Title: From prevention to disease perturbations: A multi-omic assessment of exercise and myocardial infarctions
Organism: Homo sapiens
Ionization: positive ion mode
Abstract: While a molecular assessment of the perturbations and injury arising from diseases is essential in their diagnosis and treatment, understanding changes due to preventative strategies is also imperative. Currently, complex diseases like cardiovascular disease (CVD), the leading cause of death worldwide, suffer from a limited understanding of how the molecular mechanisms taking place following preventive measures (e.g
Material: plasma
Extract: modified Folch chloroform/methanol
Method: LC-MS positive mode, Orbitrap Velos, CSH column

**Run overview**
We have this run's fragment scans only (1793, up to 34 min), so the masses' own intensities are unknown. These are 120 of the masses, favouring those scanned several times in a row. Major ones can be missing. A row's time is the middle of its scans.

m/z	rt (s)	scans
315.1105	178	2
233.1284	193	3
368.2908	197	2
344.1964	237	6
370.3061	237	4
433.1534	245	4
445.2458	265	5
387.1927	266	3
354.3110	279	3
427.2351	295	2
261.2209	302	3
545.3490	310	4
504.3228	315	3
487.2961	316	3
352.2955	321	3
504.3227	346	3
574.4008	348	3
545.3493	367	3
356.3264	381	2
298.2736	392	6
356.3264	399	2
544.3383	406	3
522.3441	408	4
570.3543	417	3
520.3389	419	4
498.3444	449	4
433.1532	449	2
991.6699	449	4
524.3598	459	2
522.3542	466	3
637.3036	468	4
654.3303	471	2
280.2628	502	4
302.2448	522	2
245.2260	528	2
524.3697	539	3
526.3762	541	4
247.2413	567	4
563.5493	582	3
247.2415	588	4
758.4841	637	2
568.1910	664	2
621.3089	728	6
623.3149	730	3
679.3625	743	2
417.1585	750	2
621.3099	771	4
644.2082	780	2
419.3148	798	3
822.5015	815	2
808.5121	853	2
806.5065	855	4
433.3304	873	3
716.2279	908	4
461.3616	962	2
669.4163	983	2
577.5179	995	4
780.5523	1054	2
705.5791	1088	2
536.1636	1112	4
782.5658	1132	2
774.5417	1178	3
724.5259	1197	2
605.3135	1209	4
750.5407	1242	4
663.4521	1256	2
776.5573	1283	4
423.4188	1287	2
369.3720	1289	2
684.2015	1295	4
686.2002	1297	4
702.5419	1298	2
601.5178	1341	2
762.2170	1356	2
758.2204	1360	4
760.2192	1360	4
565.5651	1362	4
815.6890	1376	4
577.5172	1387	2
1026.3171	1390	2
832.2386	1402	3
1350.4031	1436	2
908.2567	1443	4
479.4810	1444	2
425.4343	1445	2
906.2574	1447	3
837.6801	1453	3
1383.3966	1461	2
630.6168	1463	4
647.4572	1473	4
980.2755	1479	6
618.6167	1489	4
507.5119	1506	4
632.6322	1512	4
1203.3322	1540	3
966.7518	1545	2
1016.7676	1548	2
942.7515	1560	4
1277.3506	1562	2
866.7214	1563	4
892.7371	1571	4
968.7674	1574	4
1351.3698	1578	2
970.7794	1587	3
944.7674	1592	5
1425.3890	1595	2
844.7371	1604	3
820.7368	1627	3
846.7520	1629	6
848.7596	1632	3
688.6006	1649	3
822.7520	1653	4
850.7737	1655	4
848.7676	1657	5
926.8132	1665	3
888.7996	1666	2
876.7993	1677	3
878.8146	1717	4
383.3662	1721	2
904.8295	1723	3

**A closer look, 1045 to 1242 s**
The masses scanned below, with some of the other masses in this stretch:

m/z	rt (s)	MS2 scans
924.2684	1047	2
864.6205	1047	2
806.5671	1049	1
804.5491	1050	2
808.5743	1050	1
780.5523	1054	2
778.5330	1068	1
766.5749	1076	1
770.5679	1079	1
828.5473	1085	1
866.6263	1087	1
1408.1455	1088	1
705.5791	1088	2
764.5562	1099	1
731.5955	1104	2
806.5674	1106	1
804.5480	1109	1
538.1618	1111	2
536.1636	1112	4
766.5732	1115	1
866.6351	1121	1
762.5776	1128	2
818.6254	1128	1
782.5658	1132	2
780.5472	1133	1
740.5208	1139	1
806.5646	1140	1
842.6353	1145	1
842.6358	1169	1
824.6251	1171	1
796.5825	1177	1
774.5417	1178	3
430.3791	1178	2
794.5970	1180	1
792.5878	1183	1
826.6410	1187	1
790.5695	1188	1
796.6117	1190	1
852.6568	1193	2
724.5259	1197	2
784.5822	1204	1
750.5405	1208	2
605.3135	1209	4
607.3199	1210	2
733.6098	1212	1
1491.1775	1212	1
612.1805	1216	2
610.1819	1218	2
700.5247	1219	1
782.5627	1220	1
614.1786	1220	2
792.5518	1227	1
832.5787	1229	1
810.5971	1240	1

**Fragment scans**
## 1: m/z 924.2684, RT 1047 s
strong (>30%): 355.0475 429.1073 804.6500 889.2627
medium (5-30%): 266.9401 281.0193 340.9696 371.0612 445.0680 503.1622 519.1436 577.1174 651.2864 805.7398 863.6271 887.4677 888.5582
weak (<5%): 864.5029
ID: Reads as siloxane background ion. This scan alone may not settle the call. Confidence 0.93.

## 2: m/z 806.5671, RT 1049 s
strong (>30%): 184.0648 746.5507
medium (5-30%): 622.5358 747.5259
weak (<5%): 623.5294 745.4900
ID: Tentative composition C46H81NO8P+. Confidence 0.79.
Peaks:
m/z 622.5358 C45H68N+

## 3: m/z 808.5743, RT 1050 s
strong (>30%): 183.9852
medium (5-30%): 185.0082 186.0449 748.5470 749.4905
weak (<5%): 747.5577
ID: Tentative composition C46H81NO8P+. The selected precursor is its M+2 isotope peak.

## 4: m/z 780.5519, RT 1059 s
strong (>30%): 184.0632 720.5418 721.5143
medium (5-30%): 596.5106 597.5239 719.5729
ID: Tentative composition C44H79NO8P+.

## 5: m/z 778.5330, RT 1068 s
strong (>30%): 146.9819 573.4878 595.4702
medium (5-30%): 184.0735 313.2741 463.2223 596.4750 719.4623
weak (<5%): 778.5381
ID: Tentative composition C42H78NNaO8P+. Confidence 0.51. Likely class: Glycerophospholipids.
Peaks:
m/z 778.5381 precursor
m/z 719.4623 C39H69NaO8P+ (loss of C3H9N)
m/z 573.4878 C37H65O4+
m/z 463.2223 C23H37NaO6P+
m/z 313.2741 C19H37O3+
m/z 146.9819 C2H5NaO4P+

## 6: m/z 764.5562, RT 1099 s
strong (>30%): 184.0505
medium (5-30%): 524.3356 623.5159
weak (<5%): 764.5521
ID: Tentative composition C44H79NO7P+. This scan alone may not settle the call.

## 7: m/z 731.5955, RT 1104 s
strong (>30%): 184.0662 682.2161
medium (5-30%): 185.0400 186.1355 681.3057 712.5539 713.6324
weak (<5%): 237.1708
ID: Tentative composition C41H82N2O6P+. The selected precursor is its M+2 isotope peak.

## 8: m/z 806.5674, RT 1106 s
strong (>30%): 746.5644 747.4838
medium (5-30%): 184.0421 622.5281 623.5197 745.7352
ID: Tentative composition C46H81NO8P+. This scan alone may not settle the call.

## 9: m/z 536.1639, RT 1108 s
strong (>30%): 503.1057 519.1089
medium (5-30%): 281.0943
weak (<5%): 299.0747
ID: Reads as siloxane background ion. This scan alone may not settle the call. Confidence 0.93.

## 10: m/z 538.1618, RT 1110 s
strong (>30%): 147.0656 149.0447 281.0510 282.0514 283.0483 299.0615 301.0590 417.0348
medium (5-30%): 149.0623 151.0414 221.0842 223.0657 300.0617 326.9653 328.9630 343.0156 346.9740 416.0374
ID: Low-mass fragments fit 149.0447 C5H9O5+, 147.0656 C6H11O4+.

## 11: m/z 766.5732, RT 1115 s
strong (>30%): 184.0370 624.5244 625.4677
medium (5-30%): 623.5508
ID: Tentative composition C44H81NO7P+. Confidence 0.78.
Peaks:
m/z 623.5508 C39H76O3P+
m/z 184.0370 C4H11NO5P+

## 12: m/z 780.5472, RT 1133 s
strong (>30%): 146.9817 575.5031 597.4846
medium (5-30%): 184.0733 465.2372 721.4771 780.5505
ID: Ion C42H80NNaO8P+, likely [M+Na]+ of C42H80NO8P; structure open. Confidence 0.83.
Peaks:
m/z 780.5505 precursor
m/z 721.4771 C39H71NaO8P+ (loss of C3H9N)
m/z 575.5031 C37H67O4+
m/z 465.2372 C23H39NaO6P+
m/z 146.9817 C2H5NaO4P+

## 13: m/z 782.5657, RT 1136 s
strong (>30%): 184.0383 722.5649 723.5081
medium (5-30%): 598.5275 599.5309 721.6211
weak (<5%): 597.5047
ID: Tentative composition C44H81NO8P+. This scan alone may not settle the call.

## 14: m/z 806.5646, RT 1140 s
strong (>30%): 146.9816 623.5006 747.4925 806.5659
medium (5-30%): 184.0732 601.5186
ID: Likely the lipid PC 36:3 (C44H82NO8P, [M+Na]+). Confidence 0.84.
Peaks:
m/z 806.5659 precursor
m/z 747.4925 C41H73NaO8P+ (loss of C3H9N)
m/z 601.5186 C39H69O4+
m/z 146.9816 C2H5NaO4P+

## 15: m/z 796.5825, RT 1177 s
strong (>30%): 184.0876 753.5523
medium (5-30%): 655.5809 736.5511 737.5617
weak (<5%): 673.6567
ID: Tentative composition C45H83NO8P+.

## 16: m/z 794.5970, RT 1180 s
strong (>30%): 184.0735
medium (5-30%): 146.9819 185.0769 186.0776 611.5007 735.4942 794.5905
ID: Tentative composition C46H83NO7P+. The selected precursor is its M+2 isotope peak. Confidence 0.52.

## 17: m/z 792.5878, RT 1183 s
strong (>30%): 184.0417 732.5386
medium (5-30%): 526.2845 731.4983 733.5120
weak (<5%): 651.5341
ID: Tentative composition C46H83NO7P+. Much of the strong signal is not assigned to this ion.

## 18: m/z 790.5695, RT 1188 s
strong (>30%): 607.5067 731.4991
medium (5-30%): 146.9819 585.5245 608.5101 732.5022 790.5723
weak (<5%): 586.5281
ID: Ion C44H82NNaO7P+, likely [M+Na]+ of C44H82NO7P; structure open. Confidence 0.73. Likely class: Glycerophospholipids.
Peaks:
m/z 790.5723 precursor
m/z 731.4991 C41H73NaO7P+ (loss of C3H9N)
m/z 585.5245 C39H69O3+
m/z 146.9819 C2H5NaO4P+

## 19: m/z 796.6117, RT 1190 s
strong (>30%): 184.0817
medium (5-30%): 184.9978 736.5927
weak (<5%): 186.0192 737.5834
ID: Tentative composition C46H85NO7P+. The selected precursor is its M+2 isotope peak.

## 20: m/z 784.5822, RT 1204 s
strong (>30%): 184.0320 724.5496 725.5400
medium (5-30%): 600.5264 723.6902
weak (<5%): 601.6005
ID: A weak lead: PC 36:3, C44H82NO8P, [M+H]+. This scan alone may not settle the call. Confidence 0.67.

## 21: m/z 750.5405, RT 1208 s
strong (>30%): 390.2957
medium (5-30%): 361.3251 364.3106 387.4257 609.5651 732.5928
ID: Tentative composition C43H77NO7P+. This scan alone may not settle the call.

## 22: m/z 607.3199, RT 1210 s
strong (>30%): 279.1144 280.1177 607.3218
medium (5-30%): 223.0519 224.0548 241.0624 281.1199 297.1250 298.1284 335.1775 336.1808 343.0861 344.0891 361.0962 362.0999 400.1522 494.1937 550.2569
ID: Tentative composition C33H51O6P2+. The selected precursor is its M+2 isotope peak.

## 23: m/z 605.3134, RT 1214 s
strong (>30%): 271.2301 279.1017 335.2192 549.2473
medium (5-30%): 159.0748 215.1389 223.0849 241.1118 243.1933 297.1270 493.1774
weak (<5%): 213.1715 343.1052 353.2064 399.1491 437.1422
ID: Composition C33H51O6P2+; not identified further. This scan alone may not settle the call.

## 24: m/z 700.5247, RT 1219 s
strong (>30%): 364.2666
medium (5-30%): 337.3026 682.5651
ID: Composition C39H75NO7P+; not identified further. This scan alone may not settle the call.

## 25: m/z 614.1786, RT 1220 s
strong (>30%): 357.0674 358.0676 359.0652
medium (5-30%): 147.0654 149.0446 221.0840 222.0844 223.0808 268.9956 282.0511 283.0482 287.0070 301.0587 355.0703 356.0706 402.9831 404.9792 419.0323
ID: Low-mass fragments fit 149.0446 C5H9O5+, 147.0654 C6H11O4+.

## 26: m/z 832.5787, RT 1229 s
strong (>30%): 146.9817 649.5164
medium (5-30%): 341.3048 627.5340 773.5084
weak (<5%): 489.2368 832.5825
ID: A weak lead: PC 38:4, C46H84NO8P, [M+Na]+. Confidence 0.50.
Peaks:
m/z 832.5825 precursor
m/z 773.5084 C43H75NaO8P+ (loss of C3H9N)
m/z 341.3048 C21H41O3+
m/z 146.9817 C2H5NaO4P+

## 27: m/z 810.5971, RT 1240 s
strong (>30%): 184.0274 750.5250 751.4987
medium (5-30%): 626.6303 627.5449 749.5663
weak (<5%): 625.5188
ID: Tentative composition C46H85NO8P+. This scan alone may not settle the call.

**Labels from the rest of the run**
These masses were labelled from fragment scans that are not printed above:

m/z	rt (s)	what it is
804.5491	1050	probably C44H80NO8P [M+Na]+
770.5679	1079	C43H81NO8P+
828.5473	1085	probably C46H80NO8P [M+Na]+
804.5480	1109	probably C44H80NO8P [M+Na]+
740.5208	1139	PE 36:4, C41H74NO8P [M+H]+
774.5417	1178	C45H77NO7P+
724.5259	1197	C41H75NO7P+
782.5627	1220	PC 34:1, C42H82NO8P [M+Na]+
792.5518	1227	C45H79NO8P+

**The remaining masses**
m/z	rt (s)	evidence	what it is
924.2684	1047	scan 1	probably a siloxane background ion
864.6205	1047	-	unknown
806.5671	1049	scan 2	tentatively C46H81NO8P+
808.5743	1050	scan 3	perhaps an isotope peak of C46H81NO8P+
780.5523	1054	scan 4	tentatively C44H79NO8P+
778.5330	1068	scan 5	tentatively C42H78NNaO8P+
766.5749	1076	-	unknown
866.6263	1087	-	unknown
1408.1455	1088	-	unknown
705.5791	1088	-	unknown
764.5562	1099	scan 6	tentatively C44H79NO7P+
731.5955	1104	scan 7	perhaps an isotope peak of C41H82N2O6P+
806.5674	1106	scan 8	tentatively C46H81NO8P+
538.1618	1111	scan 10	unknown
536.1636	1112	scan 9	probably a siloxane background ion
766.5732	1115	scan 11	tentatively C44H81NO7P+
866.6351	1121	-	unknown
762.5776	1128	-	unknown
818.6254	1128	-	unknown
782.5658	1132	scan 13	tentatively C44H81NO8P+
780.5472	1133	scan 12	probably C42H80NO8P [M+Na]+
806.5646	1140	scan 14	likely PC 36:3, C44H82NO8P [M+Na]+
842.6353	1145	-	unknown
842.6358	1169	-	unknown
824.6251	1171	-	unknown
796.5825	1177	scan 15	tentatively C45H83NO8P+
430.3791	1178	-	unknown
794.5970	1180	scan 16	perhaps an isotope peak of C46H83NO7P+
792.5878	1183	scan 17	tentatively C46H83NO7P+ (the spectrum may be mixed)
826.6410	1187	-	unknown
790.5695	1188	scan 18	probably C44H82NO7P [M+Na]+
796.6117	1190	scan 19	perhaps an isotope peak of C46H85NO7P+
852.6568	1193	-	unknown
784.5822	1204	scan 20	tentatively PC 36:3, C44H82NO8P [M+H]+
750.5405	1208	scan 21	tentatively C43H77NO7P+
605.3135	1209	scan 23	probably C33H51O6P2+
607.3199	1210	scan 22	perhaps an isotope peak of C33H51O6P2+
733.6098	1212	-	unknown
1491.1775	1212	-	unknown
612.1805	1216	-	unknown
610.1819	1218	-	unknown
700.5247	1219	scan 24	probably C39H75NO7P+
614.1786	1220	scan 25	unknown
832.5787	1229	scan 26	tentatively PC 38:4, C46H84NO8P [M+Na]+
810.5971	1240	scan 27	tentatively C46H85NO8P+